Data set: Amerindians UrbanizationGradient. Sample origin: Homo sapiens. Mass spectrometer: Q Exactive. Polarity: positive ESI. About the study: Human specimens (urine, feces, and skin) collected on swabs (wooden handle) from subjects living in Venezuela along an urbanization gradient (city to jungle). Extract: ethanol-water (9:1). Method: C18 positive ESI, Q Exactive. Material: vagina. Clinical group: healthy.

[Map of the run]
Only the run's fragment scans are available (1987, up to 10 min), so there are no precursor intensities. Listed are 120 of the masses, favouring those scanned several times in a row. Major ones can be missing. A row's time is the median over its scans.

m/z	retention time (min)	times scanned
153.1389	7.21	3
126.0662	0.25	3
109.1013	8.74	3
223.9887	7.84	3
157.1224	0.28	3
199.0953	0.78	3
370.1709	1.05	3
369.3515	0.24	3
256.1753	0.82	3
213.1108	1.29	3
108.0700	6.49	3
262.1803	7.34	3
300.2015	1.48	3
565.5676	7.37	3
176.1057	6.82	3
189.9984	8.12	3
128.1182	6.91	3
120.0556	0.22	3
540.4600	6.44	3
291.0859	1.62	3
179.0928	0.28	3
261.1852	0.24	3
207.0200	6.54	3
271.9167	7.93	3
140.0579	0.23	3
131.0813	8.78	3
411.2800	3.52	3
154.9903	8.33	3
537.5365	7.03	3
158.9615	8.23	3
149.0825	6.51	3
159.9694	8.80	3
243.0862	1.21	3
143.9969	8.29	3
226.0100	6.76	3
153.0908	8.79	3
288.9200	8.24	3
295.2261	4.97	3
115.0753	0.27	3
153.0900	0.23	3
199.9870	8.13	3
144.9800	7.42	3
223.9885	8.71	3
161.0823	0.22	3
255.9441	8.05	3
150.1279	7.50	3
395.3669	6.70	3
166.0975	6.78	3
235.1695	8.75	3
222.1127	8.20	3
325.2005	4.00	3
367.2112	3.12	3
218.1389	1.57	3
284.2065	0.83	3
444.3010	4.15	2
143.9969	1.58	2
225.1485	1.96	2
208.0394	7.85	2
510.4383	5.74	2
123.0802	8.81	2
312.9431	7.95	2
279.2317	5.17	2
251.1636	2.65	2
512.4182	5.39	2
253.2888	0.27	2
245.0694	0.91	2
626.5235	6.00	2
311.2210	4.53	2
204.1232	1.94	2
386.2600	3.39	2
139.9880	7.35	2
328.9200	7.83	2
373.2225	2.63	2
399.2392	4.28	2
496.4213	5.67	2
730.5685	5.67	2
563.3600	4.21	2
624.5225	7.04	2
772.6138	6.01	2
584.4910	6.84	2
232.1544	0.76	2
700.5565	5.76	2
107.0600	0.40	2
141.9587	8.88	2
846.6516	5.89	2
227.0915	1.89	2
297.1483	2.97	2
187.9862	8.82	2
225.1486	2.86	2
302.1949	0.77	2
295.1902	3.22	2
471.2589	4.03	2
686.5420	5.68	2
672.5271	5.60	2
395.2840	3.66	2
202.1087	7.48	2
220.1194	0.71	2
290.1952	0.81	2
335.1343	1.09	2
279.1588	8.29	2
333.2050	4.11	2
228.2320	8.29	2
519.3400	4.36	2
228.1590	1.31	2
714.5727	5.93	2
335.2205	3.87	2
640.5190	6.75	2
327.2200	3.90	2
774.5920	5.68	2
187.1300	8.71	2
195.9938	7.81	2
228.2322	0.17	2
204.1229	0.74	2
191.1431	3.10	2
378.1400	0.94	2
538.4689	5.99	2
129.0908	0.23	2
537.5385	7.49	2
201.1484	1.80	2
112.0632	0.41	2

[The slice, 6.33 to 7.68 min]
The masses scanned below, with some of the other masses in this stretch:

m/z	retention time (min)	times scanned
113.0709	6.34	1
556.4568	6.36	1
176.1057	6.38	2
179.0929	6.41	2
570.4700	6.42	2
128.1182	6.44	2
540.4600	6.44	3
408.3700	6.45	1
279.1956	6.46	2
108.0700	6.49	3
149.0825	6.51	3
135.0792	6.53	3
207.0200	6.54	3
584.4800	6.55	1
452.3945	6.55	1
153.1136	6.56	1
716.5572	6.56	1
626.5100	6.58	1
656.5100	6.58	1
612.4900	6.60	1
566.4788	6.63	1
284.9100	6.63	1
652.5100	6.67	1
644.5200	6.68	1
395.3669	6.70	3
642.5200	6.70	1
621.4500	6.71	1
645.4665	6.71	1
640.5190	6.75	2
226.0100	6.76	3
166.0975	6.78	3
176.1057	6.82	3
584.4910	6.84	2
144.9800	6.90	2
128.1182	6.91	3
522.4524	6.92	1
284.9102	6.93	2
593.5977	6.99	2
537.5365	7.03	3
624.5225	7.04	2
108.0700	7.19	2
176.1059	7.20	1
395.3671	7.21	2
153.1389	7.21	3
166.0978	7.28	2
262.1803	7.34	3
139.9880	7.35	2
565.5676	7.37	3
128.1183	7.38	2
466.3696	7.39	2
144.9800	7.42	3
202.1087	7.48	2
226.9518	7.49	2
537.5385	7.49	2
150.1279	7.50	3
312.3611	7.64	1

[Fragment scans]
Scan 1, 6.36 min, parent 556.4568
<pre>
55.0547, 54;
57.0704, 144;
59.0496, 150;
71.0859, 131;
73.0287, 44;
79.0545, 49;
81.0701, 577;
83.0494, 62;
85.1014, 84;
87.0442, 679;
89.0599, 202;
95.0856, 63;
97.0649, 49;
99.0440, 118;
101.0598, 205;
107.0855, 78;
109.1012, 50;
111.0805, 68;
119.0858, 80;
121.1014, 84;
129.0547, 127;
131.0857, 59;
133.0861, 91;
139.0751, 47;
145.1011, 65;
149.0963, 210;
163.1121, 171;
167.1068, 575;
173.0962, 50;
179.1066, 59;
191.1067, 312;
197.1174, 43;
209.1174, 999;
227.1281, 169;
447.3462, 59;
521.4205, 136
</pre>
Likely formula C32H58O6 ([M+NH4]+, ion C32H62NO6+).
Fragment ions:
  55.0547 C4H7+
  57.0704 C4H9+
  59.0496 C3H7O+
  71.0859 C5H11+
  73.0287 C3H5O2+
  79.0545 C6H7+
  81.0701 C6H9+
  83.0494 C5H7O+
  85.1014 C6H13+
  87.0442 C4H7O2+
  95.0856 C7H11+
  97.0649 C6H9O+
  99.0440 C5H7O2+
  101.0598 C5H9O2+
  107.0855 C8H11+
  109.1012 C8H13+
  111.0805 C7H11O+
  119.0858 C9H11+
  129.0547 C6H9O3+
  131.0857 C10H11+
  139.0751 C8H11O2+
  145.1011 C11H13+
  149.0963 C10H13O+
  163.1121 C11H15O+
  167.1068 C10H15O2+
  173.0962 C12H13O+
  179.1066 C11H15O2+
  191.1067 C12H15O2+
  197.1174 C11H17O3+
  209.1174 C12H17O3+
  227.1281 C12H19O4+
  521.4205 C32H57O5+ (loss of H2O + NH3)

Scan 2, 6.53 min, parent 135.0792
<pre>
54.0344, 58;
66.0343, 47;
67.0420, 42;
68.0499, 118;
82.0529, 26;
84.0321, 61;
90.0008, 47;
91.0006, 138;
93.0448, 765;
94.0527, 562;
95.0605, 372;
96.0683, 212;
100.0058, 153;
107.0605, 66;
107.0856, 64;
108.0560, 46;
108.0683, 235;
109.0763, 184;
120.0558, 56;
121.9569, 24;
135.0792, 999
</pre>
Precursor loses HCN to 108.0683. Small ions: 120.0558 C6H6N3+, 107.0856 C8H11+, 107.0605 C6H7N2+, 95.0605 C5H7N2+, 93.0448 C5H5N2+, 68.0499 C4H6N+, 66.0343 C4H4N+. No confident formula. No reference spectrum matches.

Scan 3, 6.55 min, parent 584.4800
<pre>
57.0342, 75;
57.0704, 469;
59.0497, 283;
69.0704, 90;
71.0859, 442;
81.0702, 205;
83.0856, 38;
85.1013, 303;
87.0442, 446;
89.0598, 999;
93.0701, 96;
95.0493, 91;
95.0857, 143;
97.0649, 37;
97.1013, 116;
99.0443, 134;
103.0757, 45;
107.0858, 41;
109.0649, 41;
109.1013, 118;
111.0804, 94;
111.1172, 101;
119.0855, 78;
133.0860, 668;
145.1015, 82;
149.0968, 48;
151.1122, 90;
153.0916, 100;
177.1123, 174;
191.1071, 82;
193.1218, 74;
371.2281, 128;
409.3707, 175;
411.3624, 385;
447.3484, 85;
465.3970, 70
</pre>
Small ions: 153.0916 C9H13O2+, 151.1122 C10H15O+, 145.1015 C11H13+, 133.0860 C6H13O3+, 119.0855 C9H11+, 111.1172 C8H15+, 109.1013 C8H13+, 99.0443 C5H7O2+, 97.1013 C7H13+, 95.0857 C7H11+, 95.0493 C6H7O+, 93.0701 C7H9+, 89.0598 C4H9O2+, 87.0442 C4H7O2+, 85.1013 C6H13+, 81.0702 C6H9+, 71.0859 C5H11+, 69.0704 C5H9+, 59.0497 C3H7O+, 57.0704 C4H9+, 57.0342 C3H5O+. Possible markers: 133.0860 (polyethylene glycol unit), 89.0598 (polyethylene glycol unit). No confident formula. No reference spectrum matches.

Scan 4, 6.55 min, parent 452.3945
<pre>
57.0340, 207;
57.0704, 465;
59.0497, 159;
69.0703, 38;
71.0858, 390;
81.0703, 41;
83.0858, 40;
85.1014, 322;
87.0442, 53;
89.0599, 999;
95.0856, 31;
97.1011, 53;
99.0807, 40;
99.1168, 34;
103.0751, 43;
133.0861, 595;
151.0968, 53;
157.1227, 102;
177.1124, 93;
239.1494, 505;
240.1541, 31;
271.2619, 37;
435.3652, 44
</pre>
[M+NH4]+ of C24H50O6; a weak lead is CCCCCCCCCCCCCCOCCOCCOCCOCCOCCO or something close to it. Class: Organooxygen compounds.
Fragment ions:
  57.0340 C3H5O+
  57.0704 C4H9+
  59.0497 C3H7O+
  71.0858 C5H11+
  81.0703 C6H9+
  83.0858 C6H11+
  85.1014 C6H13+
  87.0442 C4H7O2+
  97.1011 C7H13+
  99.0807 C6H11O+
  103.0751 C5H11O2+
  151.0968 C6H15O4+
  157.1227 C9H17O2+
  239.1494 C10H23O6+

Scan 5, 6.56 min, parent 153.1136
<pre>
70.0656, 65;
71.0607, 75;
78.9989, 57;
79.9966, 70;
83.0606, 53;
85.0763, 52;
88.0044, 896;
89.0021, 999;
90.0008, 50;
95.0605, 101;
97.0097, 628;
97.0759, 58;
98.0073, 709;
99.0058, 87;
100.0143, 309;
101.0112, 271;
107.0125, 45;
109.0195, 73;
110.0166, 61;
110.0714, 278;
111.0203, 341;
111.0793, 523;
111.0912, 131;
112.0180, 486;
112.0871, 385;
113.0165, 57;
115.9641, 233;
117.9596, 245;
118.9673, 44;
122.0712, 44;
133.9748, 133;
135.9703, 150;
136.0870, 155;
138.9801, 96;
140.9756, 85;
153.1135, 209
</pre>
Tentative composition C7H13N4+. Much of the strong signal is not assigned to this ion.

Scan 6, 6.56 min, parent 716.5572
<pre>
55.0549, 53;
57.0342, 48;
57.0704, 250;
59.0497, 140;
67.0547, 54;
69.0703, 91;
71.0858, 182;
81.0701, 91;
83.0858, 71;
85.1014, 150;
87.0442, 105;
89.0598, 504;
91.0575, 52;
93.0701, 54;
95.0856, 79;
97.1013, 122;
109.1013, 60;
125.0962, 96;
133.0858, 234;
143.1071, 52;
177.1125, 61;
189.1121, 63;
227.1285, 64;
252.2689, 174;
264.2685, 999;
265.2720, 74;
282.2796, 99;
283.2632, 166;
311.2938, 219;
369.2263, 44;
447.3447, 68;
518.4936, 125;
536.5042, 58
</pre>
Small ions: 143.1071 C8H15O2+, 125.0962 C8H13O+, 109.1013 C8H13+, 97.1013 C7H13+, 95.0856 C7H11+, 93.0701 C7H9+, 89.0598 C4H9O2+, 87.0442 C4H7O2+, 85.1014 C6H13+, 83.0858 C6H11+, 81.0701 C6H9+, 71.0858 C5H11+, 69.0703 C5H9+, 67.0547 C5H7+, 59.0497 C3H7O+, 57.0704 C4H9+, 55.0549 C4H7+. Possible markers: 89.0598 (polyethylene glycol unit). No confident formula. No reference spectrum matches.

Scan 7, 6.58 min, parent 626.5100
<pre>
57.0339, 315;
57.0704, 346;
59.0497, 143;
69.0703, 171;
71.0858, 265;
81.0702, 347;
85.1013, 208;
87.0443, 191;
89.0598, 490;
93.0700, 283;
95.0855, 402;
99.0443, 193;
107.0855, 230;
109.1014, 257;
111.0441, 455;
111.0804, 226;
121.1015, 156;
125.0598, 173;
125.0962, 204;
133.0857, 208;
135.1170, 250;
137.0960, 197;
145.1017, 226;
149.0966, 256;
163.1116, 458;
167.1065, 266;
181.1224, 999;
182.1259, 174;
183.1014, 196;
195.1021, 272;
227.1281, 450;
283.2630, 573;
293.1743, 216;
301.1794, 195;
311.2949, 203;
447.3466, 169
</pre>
Tentative composition C38H69NNaO4+. This ion alone may not settle the call.
Fragment ions:
  57.0339 C3H5O+
  57.0704 C4H9+
  59.0497 C3H7O+
  69.0703 C5H9+
  71.0858 C5H11+
  81.0702 C6H9+
  85.1013 C6H13+
  87.0443 C4H7O2+
  93.0700 C7H9+
  95.0855 C7H11+
  99.0443 C5H7O2+
  107.0855 C8H11+
  109.1014 C8H13+
  111.0441 C6H7O2+
  111.0804 C7H11O+
  125.0598 C7H9O2+
  125.0962 C8H13O+
  135.1170 C10H15+
  137.0960 C9H13O+
  145.1017 C11H13+
  149.0966 C10H13O+
  163.1116 C11H15O+
  167.1065 C10H15O2+
  181.1224 C11H17O2+
  183.1014 C10H15O3+
  195.1021 C11H15O3+
  227.1281 C12H19O4+
  283.2630 C18H35O2+
  293.1743 C17H25O4+
  301.1794 C19H25O3+
  311.2949 C20H39O2+

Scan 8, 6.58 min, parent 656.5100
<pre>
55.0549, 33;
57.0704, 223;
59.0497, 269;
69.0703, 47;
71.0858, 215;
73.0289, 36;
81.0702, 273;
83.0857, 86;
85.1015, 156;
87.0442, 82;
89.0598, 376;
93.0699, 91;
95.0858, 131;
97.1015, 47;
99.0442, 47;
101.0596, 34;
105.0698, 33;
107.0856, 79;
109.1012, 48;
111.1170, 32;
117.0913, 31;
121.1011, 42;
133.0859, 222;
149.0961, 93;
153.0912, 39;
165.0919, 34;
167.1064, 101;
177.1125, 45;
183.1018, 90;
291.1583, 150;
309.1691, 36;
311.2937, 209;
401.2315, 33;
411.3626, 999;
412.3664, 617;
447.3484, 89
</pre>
The ion is C37H70NO8+. Class: Fatty Acyls. A better scan would help confirm this.
Fragment ions:
  57.0704 C4H9+
  59.0497 C3H7O+
  69.0703 C5H9+
  71.0858 C5H11+
  81.0702 C6H9+
  83.0857 C6H11+
  85.1015 C6H13+
  87.0442 C4H7O2+
  93.0699 C7H9+
  95.0858 C7H11+
  97.1015 C7H13+
  99.0442 C5H7O2+
  107.0856 C8H11+
  109.1012 C8H13+
  149.0961 C10H13O+
  167.1064 C10H15O2+
  183.1018 C10H15O3+
  291.1583 C17H23O4+
  311.2937 C20H39O2+

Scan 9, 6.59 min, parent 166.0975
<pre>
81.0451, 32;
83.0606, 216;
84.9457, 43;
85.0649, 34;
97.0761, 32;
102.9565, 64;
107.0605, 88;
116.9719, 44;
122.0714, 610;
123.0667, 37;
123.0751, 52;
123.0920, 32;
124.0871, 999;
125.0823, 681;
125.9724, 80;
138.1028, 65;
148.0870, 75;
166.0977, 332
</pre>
Likely formula C8H11N3O ([M+H]+, ion C8H12N3O+).
Possible structures for C8H11N3O [M+H]+ (probability):
  N-[(2-methylpyrimidin-4-yl)methyl]acetamide, CC(=O)NCc1ccnc(C)n1: 0.05
  CC(=O)Cc1cnc(C)nc1N (in silico): 0.05
  Cc1ncc(CCC=O)c(N)n1 (in silico): 0.03
  other: 0.87
Fragment ions:
  83.0606 C4H7N2+ (loss of C4H5NO)
  107.0605 C6H7N2+ (loss of C2H5NO)
  122.0714 C6H8N3+ (loss of C2H4O)
  124.0871 C6H10N3+ (loss of C2H2O)
  138.1028 C7H12N3+ (loss of CO)
  148.0870 C8H10N3+ (loss of H2O)
  166.0977 C8H12N3O+ (precursor)

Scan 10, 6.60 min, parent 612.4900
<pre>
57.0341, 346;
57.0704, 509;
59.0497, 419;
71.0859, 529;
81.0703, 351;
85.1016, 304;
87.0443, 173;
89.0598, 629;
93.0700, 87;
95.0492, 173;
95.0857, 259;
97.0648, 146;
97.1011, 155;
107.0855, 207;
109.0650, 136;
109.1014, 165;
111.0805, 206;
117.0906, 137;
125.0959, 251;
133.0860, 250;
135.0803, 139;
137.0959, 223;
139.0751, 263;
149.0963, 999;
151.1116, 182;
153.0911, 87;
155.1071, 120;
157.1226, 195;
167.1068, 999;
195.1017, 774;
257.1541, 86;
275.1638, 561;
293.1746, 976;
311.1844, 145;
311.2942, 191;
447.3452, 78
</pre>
Small ions: 157.1226 C9H17O2+, 155.1071 C9H15O2+, 149.0963 C10H13O+, 133.0860 C6H13O3+, 111.0805 C7H11O+, 109.1014 C8H13+, 109.0650 C7H9O+, 107.0855 C8H11+, 97.1011 C7H13+, 97.0648 C6H9O+, 95.0857 C7H11+, 95.0492 C6H7O+, 93.0700 C7H9+, 89.0598 C4H9O2+, 87.0443 C4H7O2+, 85.1016 C6H13+, 81.0703 C6H9+, 71.0859 C5H11+, 59.0497 C3H7O+, 57.0704 C4H9+, 57.0341 C3H5O+. Possible markers: 133.0860 (polyethylene glycol unit), 89.0598 (polyethylene glycol unit). No confident formula. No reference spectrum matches.

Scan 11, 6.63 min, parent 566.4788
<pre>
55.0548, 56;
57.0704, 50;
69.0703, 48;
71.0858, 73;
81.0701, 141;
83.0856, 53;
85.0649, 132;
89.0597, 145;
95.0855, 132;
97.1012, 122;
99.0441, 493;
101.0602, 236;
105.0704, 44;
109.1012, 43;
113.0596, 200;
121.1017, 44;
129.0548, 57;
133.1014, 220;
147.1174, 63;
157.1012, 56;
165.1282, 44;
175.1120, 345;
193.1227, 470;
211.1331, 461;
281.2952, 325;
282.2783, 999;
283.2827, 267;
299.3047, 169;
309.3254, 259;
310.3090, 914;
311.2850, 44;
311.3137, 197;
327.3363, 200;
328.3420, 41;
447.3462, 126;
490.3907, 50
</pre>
Tentative composition C34H64NO5+. This spectrum alone may not be enough to confirm it.
Fragment ions:
  55.0548 C4H7+
  57.0704 C4H9+
  69.0703 C5H9+
  71.0858 C5H11+
  81.0701 C6H9+
  83.0856 C6H11+
  85.0649 C5H9O+
  95.0855 C7H11+
  97.1012 C7H13+
  99.0441 C5H7O2+
  101.0602 C5H9O2+
  105.0704 C8H9+
  109.1012 C8H13+
  113.0596 C6H9O2+
  129.0548 C6H9O3+
  133.1014 C10H13+
  147.1174 C11H15+
  157.1012 C12H13+
  165.1282 C11H17O+
  175.1120 C12H15O+
  193.1227 C12H17O2+
  211.1331 C12H19O3+
  282.2783 C18H36NO+

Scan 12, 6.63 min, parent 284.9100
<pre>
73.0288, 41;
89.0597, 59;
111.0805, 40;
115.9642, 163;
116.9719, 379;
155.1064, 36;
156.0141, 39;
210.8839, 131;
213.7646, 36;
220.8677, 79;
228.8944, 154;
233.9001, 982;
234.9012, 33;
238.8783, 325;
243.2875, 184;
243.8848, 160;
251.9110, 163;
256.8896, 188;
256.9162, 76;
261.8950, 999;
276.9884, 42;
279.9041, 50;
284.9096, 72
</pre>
Reads as inorganic or metal-containing ion.

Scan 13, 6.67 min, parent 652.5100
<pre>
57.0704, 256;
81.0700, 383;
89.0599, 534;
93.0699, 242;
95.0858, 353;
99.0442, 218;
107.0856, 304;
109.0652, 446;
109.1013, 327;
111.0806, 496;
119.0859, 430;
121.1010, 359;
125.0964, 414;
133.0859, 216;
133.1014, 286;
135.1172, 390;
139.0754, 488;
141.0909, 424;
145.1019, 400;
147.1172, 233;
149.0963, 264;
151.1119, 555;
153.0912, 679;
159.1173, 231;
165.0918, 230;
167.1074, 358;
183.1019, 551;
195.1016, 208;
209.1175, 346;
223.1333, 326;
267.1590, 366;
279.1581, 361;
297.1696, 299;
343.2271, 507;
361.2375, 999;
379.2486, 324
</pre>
Small ions: 167.1074 C10H15O2+, 165.0918 C10H13O2+, 159.1173 C12H15+, 151.1119 C10H15O+, 149.0963 C10H13O+, 147.1172 C11H15+, 145.1019 C11H13+, 135.1172 C10H15+, 133.1014 C10H13+, 125.0964 C8H13O+, 119.0859 C9H11+, 111.0806 C7H11O+, 109.1013 C8H13+, 109.0652 C7H9O+, 107.0856 C8H11+, 99.0442 C5H7O2+, 95.0858 C7H11+, 93.0699 C7H9+, 89.0599 C4H9O2+, 81.0700 C6H9+, 57.0704 C4H9+. Possible markers: 89.0599 (polyethylene glycol unit). No confident formula. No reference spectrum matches.

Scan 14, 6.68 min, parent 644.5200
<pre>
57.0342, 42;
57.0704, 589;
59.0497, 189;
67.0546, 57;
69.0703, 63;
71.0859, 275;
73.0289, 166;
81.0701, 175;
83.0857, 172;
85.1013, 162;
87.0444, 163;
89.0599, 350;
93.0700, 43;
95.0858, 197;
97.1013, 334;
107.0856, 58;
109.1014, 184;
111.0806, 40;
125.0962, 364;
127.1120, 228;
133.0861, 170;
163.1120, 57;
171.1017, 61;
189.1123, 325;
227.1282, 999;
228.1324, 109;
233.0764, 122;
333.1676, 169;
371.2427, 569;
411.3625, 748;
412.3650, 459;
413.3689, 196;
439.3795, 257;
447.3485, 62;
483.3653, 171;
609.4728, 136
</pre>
[M+NH4]+ of C35H66N2O7; a weak lead is CCCCCCCCCCC(=O)OC(CCCCCCCCCC)CCCCCCCC(=O)NCC(=O)NC(CO)C(=O)O or something close to it. Class: Carboxylic acids and derivatives. A better scan would help confirm this.
Fragment ions:
  57.0342 C3H5O+
  57.0704 C4H9+
  59.0497 C3H7O+
  67.0546 C5H7+
  69.0703 C5H9+
  71.0859 C5H11+
  73.0289 C3H5O2+
  81.0701 C6H9+
  83.0857 C6H11+
  85.1013 C6H13+
  87.0444 C4H7O2+
  93.0700 C7H9+
  95.0858 C7H11+
  97.1013 C7H13+
  107.0856 C8H11+
  109.1014 C8H13+
  125.0962 C8H13O+
  127.1120 C8H15O+
  163.1120 C11H15O+
  171.1017 C9H15O3+
  189.1123 C9H17O4+
  227.1282 C12H19O4+
  233.0764 C8H13N2O6+
  333.1676 C14H25N2O7+
  371.2427 C20H35O6+
  439.3795 C27H51O4+
  483.3653 C26H49N3O5+•

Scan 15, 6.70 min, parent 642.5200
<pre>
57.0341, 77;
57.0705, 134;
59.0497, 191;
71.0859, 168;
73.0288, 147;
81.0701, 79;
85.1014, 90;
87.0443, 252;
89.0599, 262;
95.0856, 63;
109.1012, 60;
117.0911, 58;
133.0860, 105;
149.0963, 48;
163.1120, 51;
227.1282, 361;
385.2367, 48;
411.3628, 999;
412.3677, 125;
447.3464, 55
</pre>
Small ions: 163.1120 C11H15O+, 133.0860 C6H13O3+, 117.0911 C6H13O2+, 109.1012 C8H13+, 95.0856 C7H11+, 89.0599 C4H9O2+, 87.0443 C4H7O2+, 85.1014 C6H13+, 81.0701 C6H9+, 73.0288 C3H5O2+, 71.0859 C5H11+, 59.0497 C3H7O+, 57.0705 C4H9+, 57.0341 C3H5O+. Possible markers: 89.0599 (polyethylene glycol unit). No confident formula. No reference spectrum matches.

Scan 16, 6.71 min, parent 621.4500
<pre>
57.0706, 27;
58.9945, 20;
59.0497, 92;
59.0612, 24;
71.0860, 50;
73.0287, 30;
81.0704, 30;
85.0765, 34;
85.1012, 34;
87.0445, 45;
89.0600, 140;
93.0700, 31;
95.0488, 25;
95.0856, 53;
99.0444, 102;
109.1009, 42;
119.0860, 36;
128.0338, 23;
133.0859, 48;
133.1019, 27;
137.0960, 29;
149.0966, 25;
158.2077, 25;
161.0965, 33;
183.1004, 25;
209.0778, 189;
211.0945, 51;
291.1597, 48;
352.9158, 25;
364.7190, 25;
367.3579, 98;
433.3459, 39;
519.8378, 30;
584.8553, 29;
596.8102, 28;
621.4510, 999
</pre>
Tentative composition C38H62NaO5+. This ion alone may not settle the call.
Fragment ions:
  57.0706 C4H9+
  59.0497 C3H7O+
  71.0860 C5H11+
  73.0287 C3H5O2+
  81.0704 C6H9+
  85.1012 C6H13+
  87.0445 C4H7O2+
  93.0700 C7H9+
  95.0488 C6H7O+
  95.0856 C7H11+
  99.0444 C5H7O2+
  109.1009 C8H13+
  119.0860 C9H11+
  133.1019 C10H13+
  137.0960 C9H13O+
  149.0966 C10H13O+
  161.0965 C11H13O+
  209.0778 C9H14NaO4+
  211.0945 C9H16NaO4+
  291.1597 C17H23O4+
  367.3579 C24H47O2+
  621.4510 C38H62NaO5+ (precursor)

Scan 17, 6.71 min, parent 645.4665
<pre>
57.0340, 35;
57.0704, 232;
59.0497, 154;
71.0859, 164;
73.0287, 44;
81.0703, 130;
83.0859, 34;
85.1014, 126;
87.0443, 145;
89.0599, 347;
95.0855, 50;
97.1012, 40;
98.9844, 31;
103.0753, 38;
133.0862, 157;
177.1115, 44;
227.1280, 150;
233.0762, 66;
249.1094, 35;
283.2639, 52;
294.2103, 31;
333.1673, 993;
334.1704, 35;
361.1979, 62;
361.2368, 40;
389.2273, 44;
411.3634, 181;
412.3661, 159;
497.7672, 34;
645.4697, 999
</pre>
Tentative composition C37H66NaO7+. A better scan would help confirm this.
Fragment ions:
  57.0704 C4H9+
  59.0497 C3H7O+
  71.0859 C5H11+
  73.0287 C3H5O2+
  81.0703 C6H9+
  85.1014 C6H13+
  87.0443 C4H7O2+
  95.0855 C7H11+
  97.1012 C7H13+
  227.1280 C12H19O4+
  283.2639 C18H35O2+
  333.1673 C17H26NaO5+
  361.1979 C19H30NaO5+
  411.3634 C29H47O+
  645.4697 C37H66NaO7+ (precursor)

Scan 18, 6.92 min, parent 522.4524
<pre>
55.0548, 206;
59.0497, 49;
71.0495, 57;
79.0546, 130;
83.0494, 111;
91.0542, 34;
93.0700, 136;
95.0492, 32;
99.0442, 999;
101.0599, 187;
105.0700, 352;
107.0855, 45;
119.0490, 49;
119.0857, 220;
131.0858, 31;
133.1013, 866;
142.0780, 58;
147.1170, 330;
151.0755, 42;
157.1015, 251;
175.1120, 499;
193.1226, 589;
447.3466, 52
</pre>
Tentative composition C32H60NO4+. This ion alone may not settle the call.
Fragment ions:
  55.0548 C4H7+
  59.0497 C3H7O+
  71.0495 C4H7O+
  79.0546 C6H7+
  83.0494 C5H7O+
  93.0700 C7H9+
  99.0442 C5H7O2+
  101.0599 C5H9O2+
  105.0700 C8H9+
  107.0855 C8H11+
  119.0490 C8H7O+
  119.0857 C9H11+
  133.1013 C10H13+
  147.1170 C11H15+
  151.0755 C9H11O2+
  157.1015 C12H13+
  175.1120 C12H15O+
  193.1226 C12H17O2+

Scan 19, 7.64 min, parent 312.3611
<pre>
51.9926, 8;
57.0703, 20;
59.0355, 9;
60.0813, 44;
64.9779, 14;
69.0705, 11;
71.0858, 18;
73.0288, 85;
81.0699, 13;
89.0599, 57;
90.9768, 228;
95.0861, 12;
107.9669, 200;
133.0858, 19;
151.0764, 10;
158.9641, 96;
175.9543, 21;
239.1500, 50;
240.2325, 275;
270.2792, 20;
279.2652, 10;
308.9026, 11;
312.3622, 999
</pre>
Small ions: 89.0599 C4H9O2+, 73.0288 C3H5O2+, 71.0858 C5H11+, 60.0813 C3H10N+, 57.0703 C4H9+. Possible markers: 89.0599 (polyethylene glycol unit). No confident formula. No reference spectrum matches.

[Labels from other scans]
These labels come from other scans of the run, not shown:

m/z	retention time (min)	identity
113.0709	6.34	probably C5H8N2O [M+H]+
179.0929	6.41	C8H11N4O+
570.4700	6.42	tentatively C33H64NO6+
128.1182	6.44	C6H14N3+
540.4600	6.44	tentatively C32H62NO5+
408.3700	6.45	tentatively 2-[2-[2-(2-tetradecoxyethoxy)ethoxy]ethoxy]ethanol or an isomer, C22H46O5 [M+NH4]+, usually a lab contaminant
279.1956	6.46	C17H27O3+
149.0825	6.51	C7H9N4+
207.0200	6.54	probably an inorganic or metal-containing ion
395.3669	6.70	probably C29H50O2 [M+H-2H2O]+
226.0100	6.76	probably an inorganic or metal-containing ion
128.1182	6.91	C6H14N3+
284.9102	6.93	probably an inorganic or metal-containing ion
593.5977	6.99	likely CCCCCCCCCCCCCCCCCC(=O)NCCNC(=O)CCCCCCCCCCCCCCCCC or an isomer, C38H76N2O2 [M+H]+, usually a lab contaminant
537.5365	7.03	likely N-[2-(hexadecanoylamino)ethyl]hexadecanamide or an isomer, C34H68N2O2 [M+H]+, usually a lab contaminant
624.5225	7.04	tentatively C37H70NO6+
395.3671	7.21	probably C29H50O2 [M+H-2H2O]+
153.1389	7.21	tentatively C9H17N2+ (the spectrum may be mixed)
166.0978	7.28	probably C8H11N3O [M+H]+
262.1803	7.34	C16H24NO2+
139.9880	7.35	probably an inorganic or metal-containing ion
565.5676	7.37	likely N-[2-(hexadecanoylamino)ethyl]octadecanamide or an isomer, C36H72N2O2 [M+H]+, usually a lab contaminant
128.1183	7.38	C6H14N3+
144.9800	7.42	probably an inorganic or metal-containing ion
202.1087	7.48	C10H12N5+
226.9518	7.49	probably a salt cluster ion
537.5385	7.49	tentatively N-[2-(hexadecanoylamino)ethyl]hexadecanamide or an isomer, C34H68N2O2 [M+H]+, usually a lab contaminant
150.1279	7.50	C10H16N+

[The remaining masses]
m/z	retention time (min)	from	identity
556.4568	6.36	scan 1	probably C32H58O6 [M+NH4]+
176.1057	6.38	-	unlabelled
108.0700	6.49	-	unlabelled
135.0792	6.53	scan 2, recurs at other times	unlabelled (perhaps background, or a peak's tail)
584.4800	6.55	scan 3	unlabelled
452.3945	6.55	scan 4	tentatively CCCCCCCCCCCCCCOCCOCCOCCOCCOCCO or an isomer, C24H50O6 [M+NH4]+, usually a lab contaminant
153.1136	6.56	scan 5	tentatively C7H13N4+ (the spectrum may be mixed)
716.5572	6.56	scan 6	unlabelled
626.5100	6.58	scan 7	tentatively C38H69NNaO4+
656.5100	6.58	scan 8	probably C37H70NO8+
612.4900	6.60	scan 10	unlabelled
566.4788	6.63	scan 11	tentatively C34H64NO5+
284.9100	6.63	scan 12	probably an inorganic or metal-containing ion
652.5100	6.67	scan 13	unlabelled
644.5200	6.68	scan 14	tentatively CCCCCCCCCCC(=O)OC(CCCCCCCCCC)CCCCCCCC(=O)NCC(=O)NC(CO)C(=O)O or an isomer, C35H66N2O7 [M+NH4]+
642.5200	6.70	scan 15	unlabelled
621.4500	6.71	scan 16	tentatively C38H62NaO5+
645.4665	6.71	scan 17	tentatively C37H66NaO7+
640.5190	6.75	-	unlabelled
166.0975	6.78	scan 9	probably C8H11N3O [M+H]+
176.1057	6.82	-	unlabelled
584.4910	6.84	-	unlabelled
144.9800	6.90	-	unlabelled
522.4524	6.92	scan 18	tentatively C32H60NO4+
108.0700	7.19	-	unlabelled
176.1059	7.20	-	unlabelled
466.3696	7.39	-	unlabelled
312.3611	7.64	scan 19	unlabelled